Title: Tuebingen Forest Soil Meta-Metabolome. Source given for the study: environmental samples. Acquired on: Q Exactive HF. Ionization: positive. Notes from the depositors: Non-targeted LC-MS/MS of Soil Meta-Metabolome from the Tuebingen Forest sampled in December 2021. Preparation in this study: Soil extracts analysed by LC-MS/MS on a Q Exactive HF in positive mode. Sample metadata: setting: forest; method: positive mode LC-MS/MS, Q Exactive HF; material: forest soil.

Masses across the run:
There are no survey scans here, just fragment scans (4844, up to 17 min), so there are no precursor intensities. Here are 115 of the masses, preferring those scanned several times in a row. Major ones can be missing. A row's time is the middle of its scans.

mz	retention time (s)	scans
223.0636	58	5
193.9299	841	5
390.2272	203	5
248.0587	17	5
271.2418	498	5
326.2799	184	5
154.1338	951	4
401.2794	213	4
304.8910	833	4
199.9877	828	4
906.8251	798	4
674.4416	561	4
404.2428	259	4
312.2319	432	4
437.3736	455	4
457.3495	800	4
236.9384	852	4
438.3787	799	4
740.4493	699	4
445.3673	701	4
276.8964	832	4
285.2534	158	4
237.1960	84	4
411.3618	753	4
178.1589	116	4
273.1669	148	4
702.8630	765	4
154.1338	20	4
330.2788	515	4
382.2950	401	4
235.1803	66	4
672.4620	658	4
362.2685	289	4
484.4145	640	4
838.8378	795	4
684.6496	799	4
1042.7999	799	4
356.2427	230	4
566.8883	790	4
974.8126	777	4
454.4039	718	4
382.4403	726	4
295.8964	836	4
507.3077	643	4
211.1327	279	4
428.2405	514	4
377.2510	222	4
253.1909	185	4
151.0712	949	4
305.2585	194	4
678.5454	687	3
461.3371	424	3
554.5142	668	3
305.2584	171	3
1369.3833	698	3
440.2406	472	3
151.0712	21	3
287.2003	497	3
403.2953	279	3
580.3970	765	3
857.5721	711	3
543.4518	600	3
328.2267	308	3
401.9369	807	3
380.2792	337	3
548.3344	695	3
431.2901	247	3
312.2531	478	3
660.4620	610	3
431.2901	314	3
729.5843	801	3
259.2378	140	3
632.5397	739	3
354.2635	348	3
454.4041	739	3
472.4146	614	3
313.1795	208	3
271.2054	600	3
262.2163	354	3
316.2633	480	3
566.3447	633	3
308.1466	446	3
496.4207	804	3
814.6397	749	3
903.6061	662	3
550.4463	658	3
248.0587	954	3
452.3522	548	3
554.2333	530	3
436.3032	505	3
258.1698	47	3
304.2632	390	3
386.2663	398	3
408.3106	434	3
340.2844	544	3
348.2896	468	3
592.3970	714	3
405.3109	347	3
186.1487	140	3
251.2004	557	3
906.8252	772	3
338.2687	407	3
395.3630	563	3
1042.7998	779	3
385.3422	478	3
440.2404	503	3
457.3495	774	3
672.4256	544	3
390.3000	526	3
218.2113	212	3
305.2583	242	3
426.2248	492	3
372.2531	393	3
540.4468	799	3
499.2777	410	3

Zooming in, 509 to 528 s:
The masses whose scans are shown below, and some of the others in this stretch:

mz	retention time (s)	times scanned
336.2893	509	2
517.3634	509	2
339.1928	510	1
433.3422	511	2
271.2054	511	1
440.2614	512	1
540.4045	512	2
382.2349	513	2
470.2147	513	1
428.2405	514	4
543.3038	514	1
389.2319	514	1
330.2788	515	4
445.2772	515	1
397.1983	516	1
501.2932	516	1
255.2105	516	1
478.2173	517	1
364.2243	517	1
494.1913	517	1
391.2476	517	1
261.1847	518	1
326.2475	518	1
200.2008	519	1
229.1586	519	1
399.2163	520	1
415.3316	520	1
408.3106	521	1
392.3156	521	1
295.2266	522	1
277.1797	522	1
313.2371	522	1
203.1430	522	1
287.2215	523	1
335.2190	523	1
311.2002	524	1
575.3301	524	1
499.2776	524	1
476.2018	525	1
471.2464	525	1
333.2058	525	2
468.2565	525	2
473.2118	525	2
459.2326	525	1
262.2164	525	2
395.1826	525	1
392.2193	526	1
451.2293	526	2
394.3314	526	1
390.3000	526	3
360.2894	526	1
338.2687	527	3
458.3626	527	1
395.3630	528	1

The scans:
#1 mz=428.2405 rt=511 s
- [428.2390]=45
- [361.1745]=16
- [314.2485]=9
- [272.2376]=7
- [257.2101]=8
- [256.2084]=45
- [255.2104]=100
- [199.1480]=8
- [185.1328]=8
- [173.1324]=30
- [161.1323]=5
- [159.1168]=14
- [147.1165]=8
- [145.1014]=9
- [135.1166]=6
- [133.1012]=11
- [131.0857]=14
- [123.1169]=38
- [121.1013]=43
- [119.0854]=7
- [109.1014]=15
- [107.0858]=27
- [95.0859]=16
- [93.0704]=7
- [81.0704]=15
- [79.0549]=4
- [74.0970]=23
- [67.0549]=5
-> Ion formula C23H35NNaO5+; adduct and structure open. This ion alone may not settle the call.
Peak formulas, by exact mass: 67.0549 C5H7+; 74.0970 C4H12N+; 79.0549 C6H7+; 81.0704 C6H9+; 93.0704 C7H9+; 95.0859 C7H11+; 107.0858 C8H11+; 109.1014 C8H13+; 119.0854 C9H11+; 161.1323 C12H17+; 185.1328 C14H17+; 199.1480 C15H19+; 255.2104 C19H27+; 272.2376 C19H30N+; 314.2485 C21H32NO+; 428.2390 C23H35NNaO5+ (precursor)

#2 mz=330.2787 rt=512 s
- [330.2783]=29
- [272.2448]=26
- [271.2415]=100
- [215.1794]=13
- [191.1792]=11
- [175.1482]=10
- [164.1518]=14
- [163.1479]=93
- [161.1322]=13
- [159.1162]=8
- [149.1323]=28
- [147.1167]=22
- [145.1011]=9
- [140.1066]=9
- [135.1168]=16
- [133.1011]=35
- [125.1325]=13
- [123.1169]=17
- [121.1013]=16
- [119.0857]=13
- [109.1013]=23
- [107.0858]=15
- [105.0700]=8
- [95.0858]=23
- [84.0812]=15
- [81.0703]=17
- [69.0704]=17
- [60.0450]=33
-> Ion formula C22H36NO+; adduct and structure open. Class: Prenol lipids.
Peak formulas, by exact mass: 60.0450 C2H6NO+; 69.0704 C5H9+; 81.0703 C6H9+; 84.0812 C5H10N+; 95.0858 C7H11+; 105.0700 C8H9+; 107.0858 C8H11+; 109.1013 C8H13+; 119.0857 C9H11+; 125.1325 C9H17+; 140.1066 C8H14NO+; 149.1323 C11H17+; 161.1322 C12H17+; 163.1479 C12H19+; 175.1482 C13H19+; 191.1792 C14H23+; 215.1794 C16H23+; 271.2415 C20H31+ (C2H5NO lost); 330.2783 C22H36NO+ (precursor)

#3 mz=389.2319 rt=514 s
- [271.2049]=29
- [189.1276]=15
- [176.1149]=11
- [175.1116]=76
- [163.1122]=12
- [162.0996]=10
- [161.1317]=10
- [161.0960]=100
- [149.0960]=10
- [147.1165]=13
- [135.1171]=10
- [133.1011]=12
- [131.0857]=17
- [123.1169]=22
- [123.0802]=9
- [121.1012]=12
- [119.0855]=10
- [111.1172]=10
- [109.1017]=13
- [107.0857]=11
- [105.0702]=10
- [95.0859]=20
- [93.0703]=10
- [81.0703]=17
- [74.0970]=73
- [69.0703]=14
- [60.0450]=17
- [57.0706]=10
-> Likely formula C23H32O5 ([M+H]+, ion C23H33O5+).
Peak formulas, by exact mass: 57.0706 C4H9+; 69.0703 C5H9+; 81.0703 C6H9+; 93.0703 C7H9+; 95.0859 C7H11+; 105.0702 C8H9+; 107.0857 C8H11+; 109.1017 C8H13+; 111.1172 C8H15+; 119.0855 C9H11+; 123.0802 C8H11O+; 149.0960 C10H13O+; 161.0960 C11H13O+; 161.1317 C12H17+; 163.1122 C11H15O+; 175.1116 C12H15O+; 189.1276 C13H17O+; 271.2049 C19H27O+

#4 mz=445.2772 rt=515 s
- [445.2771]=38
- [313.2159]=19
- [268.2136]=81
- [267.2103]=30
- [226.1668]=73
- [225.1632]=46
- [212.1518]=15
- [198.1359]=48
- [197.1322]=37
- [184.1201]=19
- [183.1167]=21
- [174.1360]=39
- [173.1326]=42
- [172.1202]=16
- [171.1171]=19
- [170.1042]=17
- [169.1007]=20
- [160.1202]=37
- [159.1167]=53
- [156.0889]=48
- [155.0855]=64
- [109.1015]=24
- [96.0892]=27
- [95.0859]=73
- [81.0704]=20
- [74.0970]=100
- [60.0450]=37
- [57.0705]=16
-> Ion formula probably C26H38NO5+. What was isolated is the M+1 isotope of that ion.

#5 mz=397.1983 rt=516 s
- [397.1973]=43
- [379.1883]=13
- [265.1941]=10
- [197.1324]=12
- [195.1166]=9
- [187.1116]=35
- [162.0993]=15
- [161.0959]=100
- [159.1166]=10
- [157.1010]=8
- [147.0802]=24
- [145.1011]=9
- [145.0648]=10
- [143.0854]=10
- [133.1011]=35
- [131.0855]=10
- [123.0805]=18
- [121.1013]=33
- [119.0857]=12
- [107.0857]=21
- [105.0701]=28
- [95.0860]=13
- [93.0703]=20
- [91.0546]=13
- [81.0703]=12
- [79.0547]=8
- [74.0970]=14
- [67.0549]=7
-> Likely formula C22H30O5 ([M+Na]+, ion C22H30NaO5+).
Peak formulas, by exact mass: 67.0549 C5H7+; 79.0547 C6H7+; 81.0703 C6H9+; 91.0546 C7H7+; 93.0703 C7H9+; 95.0860 C7H11+; 105.0701 C8H9+; 107.0857 C8H11+; 119.0857 C9H11+; 123.0805 C8H11O+; 143.0854 C11H11+; 145.0648 C10H9O+; 147.0802 C10H11O+; 157.1010 C12H13+; 161.0959 C11H13O+; 187.1116 C13H15O+; 195.1166 C15H15+; 197.1324 C15H17+; 379.1883 C22H28NaO4+ (H2O lost); 397.1973 C22H30NaO5+ (precursor)

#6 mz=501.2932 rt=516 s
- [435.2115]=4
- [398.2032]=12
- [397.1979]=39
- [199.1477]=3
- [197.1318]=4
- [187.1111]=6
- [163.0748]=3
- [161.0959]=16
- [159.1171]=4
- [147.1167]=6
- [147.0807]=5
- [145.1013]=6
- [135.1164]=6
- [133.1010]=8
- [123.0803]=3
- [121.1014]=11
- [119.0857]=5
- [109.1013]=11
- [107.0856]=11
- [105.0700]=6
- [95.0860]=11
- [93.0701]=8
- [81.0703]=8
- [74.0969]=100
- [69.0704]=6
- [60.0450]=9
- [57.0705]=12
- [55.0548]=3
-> Fragments with one fitting formula: 161.0959 C11H13O+, 119.0857 C9H11+, 109.1013 C8H13+, 107.0856 C8H11+, 105.0700 C8H9+, 95.0860 C7H11+, 93.0701 C7H9+, 81.0703 C6H9+.

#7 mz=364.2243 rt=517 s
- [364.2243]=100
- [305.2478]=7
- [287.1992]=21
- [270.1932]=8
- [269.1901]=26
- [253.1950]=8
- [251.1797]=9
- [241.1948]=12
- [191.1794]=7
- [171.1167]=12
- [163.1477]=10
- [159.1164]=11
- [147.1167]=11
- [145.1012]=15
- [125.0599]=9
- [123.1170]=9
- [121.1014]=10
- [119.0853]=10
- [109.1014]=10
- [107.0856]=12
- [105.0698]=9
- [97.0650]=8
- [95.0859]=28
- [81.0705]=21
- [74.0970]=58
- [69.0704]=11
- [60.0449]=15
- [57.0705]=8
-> Ion formula C22H31NNaO2+; adduct and structure open. This ion alone may not settle the call.
Peak formulas, by exact mass: 57.0705 C4H9+; 60.0449 C2H6NO+; 69.0704 C5H9+; 74.0970 C4H12N+; 81.0705 C6H9+; 95.0859 C7H11+; 97.0650 C6H9O+; 105.0698 C8H9+; 107.0856 C8H11+; 109.1014 C8H13+; 119.0853 C9H11+; 125.0599 C7H9O2+; 163.1477 C12H19+; 171.1167 C13H15+; 191.1794 C14H23+; 241.1948 C18H25+; 251.1797 C19H23+; 253.1950 C19H25+; 269.1901 C19H25O+ (C3H6NNaO lost); 287.1992 C17H28NaO2+ (C5H3N lost); 364.2243 C22H31NNaO2+ (precursor)

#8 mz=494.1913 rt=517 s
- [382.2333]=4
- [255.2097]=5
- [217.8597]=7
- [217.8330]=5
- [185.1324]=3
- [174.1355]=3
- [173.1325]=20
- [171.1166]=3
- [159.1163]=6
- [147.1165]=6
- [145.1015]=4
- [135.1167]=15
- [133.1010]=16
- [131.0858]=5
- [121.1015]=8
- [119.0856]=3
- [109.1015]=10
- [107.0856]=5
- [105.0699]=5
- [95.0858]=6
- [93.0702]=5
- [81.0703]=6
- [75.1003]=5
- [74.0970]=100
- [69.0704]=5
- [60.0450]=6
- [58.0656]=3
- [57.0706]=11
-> Fragments with one fitting formula: 109.1015 C8H13+, 107.0856 C8H11+, 105.0699 C8H9+, 95.0858 C7H11+, 93.0702 C7H9+, 81.0703 C6H9+.

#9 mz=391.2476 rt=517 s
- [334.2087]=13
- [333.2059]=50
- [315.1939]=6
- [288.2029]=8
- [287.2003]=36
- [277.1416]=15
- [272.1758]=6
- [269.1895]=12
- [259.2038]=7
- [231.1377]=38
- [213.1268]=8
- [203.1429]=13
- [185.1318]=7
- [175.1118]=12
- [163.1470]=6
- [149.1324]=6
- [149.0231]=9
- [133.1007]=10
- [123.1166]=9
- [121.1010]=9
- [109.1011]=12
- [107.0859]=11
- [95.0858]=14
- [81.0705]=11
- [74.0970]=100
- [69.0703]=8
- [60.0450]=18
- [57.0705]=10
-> Ion formula probably C23H35O5+.
Peak formulas, by exact mass: 57.0705 C4H9+; 69.0703 C5H9+; 81.0705 C6H9+; 95.0858 C7H11+; 107.0859 C8H11+; 109.1011 C8H13+; 149.0231 C8H5O3+; 149.1324 C11H17+; 175.1118 C12H15O+; 185.1318 C14H17+; 203.1429 C14H19O+; 213.1268 C15H17O+; 231.1377 C15H19O2+; 269.1895 C19H25O+; 287.2003 C19H27O2+; 333.2059 C20H29O4+ (C3H6O lost)

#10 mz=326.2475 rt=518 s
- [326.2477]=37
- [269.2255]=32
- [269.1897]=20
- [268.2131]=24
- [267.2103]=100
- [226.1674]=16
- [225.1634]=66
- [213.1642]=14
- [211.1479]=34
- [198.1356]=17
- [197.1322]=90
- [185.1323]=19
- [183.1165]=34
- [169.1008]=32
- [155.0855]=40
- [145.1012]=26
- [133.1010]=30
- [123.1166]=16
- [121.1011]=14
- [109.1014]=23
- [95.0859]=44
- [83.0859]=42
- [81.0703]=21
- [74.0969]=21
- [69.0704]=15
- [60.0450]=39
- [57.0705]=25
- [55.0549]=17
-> Ion formula C22H32NO+; adduct and structure open.
Peak formulas, by exact mass: 55.0549 C4H7+; 57.0705 C4H9+; 60.0450 C2H6NO+; 69.0704 C5H9+; 74.0969 C4H12N+; 81.0703 C6H9+; 83.0859 C6H11+; 95.0859 C7H11+; 109.1014 C8H13+; 155.0855 C12H11+; 169.1008 C13H13+; 183.1165 C14H15+; 185.1323 C14H17+; 197.1322 C15H17+; 211.1479 C16H19+; 213.1642 C16H21+; 225.1634 C17H21+; 267.2103 C20H27+ (C2H5NO lost); 269.1897 C19H25O+ (C3H7N lost); 326.2477 C22H32NO+ (precursor)

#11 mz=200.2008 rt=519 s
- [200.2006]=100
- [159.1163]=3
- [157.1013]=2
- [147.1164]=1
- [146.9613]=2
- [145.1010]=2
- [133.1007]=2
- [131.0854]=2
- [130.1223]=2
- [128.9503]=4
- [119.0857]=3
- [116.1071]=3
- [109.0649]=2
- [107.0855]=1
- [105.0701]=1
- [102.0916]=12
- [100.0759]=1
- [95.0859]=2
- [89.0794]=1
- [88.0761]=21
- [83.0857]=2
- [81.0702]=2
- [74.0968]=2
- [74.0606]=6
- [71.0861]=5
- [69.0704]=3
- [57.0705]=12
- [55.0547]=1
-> Likely Dodecanamide, CCCCCCCCCCCC(N)=O or a close isomer (C12H25NO, [M+H]+).
Peak formulas, by exact mass: 55.0547 C4H7+; 57.0705 C4H9+; 69.0704 C5H9+; 71.0861 C5H11+; 74.0606 C3H8NO+; 74.0968 C4H12N+; 81.0702 C6H9+; 83.0857 C6H11+; 88.0761 C4H10NO+; 95.0859 C7H11+; 100.0759 C5H10NO+; 102.0916 C5H12NO+ (C7H14 lost); 107.0855 C8H11+; 116.1071 C6H14NO+ (C6H12 lost); 130.1223 C7H16NO+ (C5H10 lost); 200.2006 C12H26NO+ (precursor)

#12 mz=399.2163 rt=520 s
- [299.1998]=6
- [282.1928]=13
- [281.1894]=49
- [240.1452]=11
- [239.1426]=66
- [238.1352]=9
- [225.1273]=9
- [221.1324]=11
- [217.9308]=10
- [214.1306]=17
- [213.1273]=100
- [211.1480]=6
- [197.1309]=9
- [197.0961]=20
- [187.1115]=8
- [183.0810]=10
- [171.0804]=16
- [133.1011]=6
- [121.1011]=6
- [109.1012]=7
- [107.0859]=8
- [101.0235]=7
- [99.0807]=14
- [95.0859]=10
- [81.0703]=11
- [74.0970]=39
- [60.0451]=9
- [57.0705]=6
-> Likely formula C24H30O5 ([M+H]+, ion C24H31O5+).
Peak formulas, by exact mass: 57.0705 C4H9+; 81.0703 C6H9+; 95.0859 C7H11+; 99.0807 C6H11O+; 101.0235 C4H5O3+; 107.0859 C8H11+; 109.1012 C8H13+; 171.0804 C12H11O+; 183.0810 C13H11O+; 187.1115 C13H15O+; 197.0961 C14H13O+; 211.1480 C16H19+; 213.1273 C15H17O+; 221.1324 C17H17+; 225.1273 C16H17O+; 239.1426 C17H19O+; 281.1894 C20H25O+; 299.1998 C20H27O2+

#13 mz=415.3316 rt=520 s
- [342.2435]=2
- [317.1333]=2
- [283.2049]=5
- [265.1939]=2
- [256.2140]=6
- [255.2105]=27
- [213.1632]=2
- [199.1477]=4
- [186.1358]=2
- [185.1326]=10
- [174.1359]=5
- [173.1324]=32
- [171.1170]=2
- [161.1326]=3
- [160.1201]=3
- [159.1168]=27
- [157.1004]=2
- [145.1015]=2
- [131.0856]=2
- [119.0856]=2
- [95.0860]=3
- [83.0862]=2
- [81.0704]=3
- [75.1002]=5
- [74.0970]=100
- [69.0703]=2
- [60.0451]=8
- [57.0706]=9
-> Ion formula probably C26H43N2O2+.
Peak formulas, by exact mass: 57.0706 C4H9+; 60.0451 C2H6NO+; 74.0970 C4H12N+; 185.1326 C14H17+; 255.2105 C19H27+; 283.2049 C20H27O+

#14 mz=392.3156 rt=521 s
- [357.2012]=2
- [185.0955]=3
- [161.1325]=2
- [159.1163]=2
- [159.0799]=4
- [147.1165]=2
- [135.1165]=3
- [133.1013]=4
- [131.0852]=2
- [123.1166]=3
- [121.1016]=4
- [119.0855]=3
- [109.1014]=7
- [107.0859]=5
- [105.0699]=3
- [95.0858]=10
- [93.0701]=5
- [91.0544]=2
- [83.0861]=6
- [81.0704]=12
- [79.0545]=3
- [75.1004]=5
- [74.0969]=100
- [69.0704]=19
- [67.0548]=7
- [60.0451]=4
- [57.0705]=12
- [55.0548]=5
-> Ion formula C24H42NO3+; adduct and structure open.
Peak formulas, by exact mass: 55.0548 C4H7+; 57.0705 C4H9+; 67.0548 C5H7+; 69.0704 C5H9+; 81.0704 C6H9+; 83.0861 C6H11+; 93.0701 C7H9+; 95.0858 C7H11+; 107.0859 C8H11+; 109.1014 C8H13+

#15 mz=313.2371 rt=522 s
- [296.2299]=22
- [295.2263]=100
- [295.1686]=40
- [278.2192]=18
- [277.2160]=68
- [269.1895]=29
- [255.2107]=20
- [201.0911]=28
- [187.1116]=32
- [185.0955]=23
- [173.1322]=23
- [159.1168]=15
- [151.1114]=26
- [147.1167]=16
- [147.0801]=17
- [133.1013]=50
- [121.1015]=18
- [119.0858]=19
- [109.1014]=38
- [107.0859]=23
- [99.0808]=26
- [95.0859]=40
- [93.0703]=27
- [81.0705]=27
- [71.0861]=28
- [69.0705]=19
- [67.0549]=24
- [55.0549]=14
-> Ion formula C18H33O4+; adduct and structure open.
Peak formulas, by exact mass: 55.0549 C4H7+; 67.0549 C5H7+; 69.0705 C5H9+; 71.0861 C5H11+; 81.0705 C6H9+; 93.0703 C7H9+; 95.0859 C7H11+; 99.0808 C6H11O+; 107.0859 C8H11+; 109.1014 C8H13+; 119.0858 C9H11+; 147.0801 C10H11O+; 151.1114 C10H15O+; 277.2160 C18H29O2+ (2 H2O lost); 295.2263 C18H31O3+ (H2O lost)

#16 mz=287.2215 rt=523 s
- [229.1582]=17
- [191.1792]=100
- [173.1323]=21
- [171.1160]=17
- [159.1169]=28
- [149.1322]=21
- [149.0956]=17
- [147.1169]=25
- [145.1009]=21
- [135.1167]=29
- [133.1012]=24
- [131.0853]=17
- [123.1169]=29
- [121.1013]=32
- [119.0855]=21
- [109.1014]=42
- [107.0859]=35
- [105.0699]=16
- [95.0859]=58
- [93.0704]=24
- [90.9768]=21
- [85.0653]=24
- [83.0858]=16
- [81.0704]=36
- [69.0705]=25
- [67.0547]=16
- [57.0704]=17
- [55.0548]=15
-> Likely formula C16H30O4 ([M+H]+, ion C16H31O4+).
Peak formulas, by exact mass: 55.0548 C4H7+; 57.0704 C4H9+; 67.0547 C5H7+; 69.0705 C5H9+; 81.0704 C6H9+; 83.0858 C6H11+; 85.0653 C5H9O+; 93.0704 C7H9+; 95.0859 C7H11+; 105.0699 C8H9+; 107.0859 C8H11+; 109.1014 C8H13+; 119.0855 C9H11+; 149.0956 C10H13O+; 149.1322 C11H17+; 171.1160 C13H15+; 191.1792 C14H23+

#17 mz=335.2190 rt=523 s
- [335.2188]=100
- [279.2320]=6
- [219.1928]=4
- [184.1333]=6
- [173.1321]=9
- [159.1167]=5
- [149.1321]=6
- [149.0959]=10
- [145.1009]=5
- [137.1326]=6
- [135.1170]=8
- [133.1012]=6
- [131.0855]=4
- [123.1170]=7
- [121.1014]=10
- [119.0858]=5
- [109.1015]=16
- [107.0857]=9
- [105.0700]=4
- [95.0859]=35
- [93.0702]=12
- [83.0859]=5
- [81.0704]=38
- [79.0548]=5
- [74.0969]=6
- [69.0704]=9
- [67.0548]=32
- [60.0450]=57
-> Likely formula C18H32O4 ([M+Na]+, ion C18H32NaO4+).
Peak formulas, by exact mass: 67.0548 C5H7+; 69.0704 C5H9+; 79.0548 C6H7+; 81.0704 C6H9+; 83.0859 C6H11+; 93.0702 C7H9+; 95.0859 C7H11+; 105.0700 C8H9+; 107.0857 C8H11+; 109.1015 C8H13+; 119.0858 C9H11+; 137.1326 C10H17+; 149.0959 C10H13O+; 149.1321 C11H17+; 335.2188 C18H32NaO4+ (precursor)

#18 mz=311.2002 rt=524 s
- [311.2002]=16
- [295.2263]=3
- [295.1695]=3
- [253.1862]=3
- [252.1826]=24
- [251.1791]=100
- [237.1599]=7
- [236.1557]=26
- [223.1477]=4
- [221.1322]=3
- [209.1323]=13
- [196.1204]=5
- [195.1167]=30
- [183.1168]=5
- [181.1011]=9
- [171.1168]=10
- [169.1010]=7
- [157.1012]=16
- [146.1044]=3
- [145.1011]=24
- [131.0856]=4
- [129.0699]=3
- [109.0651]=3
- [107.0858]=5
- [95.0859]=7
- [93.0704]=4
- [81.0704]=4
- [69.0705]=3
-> Ion formula C21H27O2+; adduct and structure open.
Peak formulas, by exact mass: 81.0704 C6H9+; 95.0859 C7H11+; 107.0858 C8H11+; 157.1012 C12H13+; 169.1010 C13H13+; 171.1168 C13H15+; 181.1011 C14H13+; 183.1168 C14H15+; 195.1167 C15H15+; 209.1323 C16H17+; 223.1477 C17H19+ (C4H8O2 lost); 236.1557 C18H20+•; 251.1791 C19H23+ (C2H4O2 lost); 311.2002 C21H27O2+ (precursor)
Candidates, with the chance of each: Methyl 7,15-dihydroxydehydroabietate, COC(=O)C1(C)CCCC2(C)c3ccc(C(C)(C)O)cc3C(O)CC12 as [M+H-2H2O]+ (0.10); COC(=O)C1(C)CCCC2(C)C1=CC(O)c1cc(C(C)C)ccc12 as [M+H-H2O]+ (0.10); not listed (0.80)

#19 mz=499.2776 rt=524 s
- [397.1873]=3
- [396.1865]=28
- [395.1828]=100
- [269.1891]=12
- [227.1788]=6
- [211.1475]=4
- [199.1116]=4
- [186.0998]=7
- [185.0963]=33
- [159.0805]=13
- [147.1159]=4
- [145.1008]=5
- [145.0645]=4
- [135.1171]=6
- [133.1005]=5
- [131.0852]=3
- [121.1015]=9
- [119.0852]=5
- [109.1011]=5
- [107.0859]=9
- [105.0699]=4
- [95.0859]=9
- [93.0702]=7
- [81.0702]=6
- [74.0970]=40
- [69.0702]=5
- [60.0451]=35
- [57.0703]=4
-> Fragments with one fitting formula: 107.0859 C8H11+, 95.0859 C7H11+, 93.0702 C7H9+, 81.0702 C6H9+.

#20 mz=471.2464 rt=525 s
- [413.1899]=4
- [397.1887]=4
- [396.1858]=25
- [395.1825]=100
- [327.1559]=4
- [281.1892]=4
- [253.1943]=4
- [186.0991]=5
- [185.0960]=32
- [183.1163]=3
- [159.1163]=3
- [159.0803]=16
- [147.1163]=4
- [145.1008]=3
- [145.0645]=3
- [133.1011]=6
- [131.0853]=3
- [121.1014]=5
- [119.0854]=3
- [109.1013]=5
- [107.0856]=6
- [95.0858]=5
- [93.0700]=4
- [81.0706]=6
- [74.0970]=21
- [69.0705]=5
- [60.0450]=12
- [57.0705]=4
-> Fragments with one fitting formula: 107.0856 C8H11+.

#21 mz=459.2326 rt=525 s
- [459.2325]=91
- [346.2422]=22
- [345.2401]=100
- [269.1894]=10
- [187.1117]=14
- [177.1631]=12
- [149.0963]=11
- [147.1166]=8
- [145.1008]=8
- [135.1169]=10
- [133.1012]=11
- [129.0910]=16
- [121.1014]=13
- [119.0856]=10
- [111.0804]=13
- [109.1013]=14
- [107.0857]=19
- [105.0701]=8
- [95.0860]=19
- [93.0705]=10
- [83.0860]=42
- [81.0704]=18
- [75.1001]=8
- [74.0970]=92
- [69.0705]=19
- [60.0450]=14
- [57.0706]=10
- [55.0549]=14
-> Fragments with one fitting formula: 149.0963 C10H13O+, 129.0910 C7H13O2+, 119.0856 C9H11+, 111.0804 C7H11O+, 109.1013 C8H13+, 107.0857 C8H11+, 105.0701 C8H9+, 95.0860 C7H11+, 83.0860 C6H11+.

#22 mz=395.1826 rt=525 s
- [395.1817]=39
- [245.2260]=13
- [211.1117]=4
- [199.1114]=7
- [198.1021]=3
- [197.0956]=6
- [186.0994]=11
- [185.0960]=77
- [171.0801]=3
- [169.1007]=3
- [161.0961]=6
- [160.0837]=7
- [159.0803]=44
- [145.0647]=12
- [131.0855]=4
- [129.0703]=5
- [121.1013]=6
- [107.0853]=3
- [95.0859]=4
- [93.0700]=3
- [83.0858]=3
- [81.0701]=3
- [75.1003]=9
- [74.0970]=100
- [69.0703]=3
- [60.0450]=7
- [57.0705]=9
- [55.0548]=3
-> Likely formula C22H28O5 ([M+Na]+, ion C22H28NaO5+).
Peak formulas, by exact mass: 57.0705 C4H9+; 95.0859 C7H11+; 129.0703 C10H9+; 145.0647 C10H9O+; 159.0803 C11H11O+; 161.0961 C11H13O+; 185.0960 C13H13O+; 197.0956 C14H13O+; 199.1114 C14H15O+; 395.1817 C22H28NaO5+ (precursor)

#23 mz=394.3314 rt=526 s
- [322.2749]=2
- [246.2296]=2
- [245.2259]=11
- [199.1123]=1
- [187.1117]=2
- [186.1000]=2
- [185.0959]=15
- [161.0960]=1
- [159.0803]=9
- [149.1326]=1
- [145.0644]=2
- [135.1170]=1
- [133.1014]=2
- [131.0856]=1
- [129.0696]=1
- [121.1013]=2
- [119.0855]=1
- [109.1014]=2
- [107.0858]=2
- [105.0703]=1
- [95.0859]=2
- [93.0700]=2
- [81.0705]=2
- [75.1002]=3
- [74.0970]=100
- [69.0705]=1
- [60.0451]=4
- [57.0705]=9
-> Ion formula C24H44NO3+; adduct and structure open.
Peak formulas, by exact mass: 57.0705 C4H9+; 74.0970 C4H12N+; 159.0803 C11H11O+; 185.0959 C13H13O+; 245.2259 C18H29+

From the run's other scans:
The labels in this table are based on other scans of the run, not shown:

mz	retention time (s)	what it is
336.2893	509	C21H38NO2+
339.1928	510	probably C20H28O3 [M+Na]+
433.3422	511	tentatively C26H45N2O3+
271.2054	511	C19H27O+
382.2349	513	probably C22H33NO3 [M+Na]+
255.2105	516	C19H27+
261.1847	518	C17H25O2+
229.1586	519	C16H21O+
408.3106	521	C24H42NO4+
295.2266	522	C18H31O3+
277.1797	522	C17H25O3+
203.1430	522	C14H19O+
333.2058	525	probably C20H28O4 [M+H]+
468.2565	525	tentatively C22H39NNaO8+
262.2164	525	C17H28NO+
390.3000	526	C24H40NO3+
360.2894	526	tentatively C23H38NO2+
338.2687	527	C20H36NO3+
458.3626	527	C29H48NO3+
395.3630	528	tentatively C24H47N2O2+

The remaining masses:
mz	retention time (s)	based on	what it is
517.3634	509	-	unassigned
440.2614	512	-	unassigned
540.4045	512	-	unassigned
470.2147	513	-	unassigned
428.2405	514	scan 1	probably C23H35NNaO5+
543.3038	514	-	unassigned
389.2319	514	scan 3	probably C23H32O5 [M+H]+
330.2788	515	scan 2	C22H36NO+
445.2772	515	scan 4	perhaps an isotope peak of C26H38NO5+
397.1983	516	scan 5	probably C22H30O5 [M+Na]+
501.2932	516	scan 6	unassigned
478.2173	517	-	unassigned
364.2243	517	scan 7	probably C22H31NNaO2+
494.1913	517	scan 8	unassigned
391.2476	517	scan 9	tentatively C23H35O5+
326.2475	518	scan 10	C22H32NO+
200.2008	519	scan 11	likely Dodecanamide or an isomer, C12H25NO [M+H]+, usually a lab contaminant
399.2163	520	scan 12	probably C24H30O5 [M+H]+
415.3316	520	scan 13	tentatively C26H43N2O2+
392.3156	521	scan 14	C24H42NO3+
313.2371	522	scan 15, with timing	probably [M+H]+ of the molecule that gives 335.2190 (C18H32O4)
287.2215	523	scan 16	probably C16H30O4 [M+H]+
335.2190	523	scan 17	probably C18H32O4 [M+Na]+
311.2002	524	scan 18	C21H27O2+
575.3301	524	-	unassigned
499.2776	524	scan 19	unassigned
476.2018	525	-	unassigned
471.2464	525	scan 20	unassigned
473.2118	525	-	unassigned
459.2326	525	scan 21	unassigned
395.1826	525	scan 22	probably C22H28O5 [M+Na]+
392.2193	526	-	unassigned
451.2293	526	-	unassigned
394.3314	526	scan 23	C24H44NO3+

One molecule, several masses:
- At 523 s, 2 masses probably come from one molecule, C18H32O4: 335.2190 [M+Na]+ and 313.2371 [M+H]+.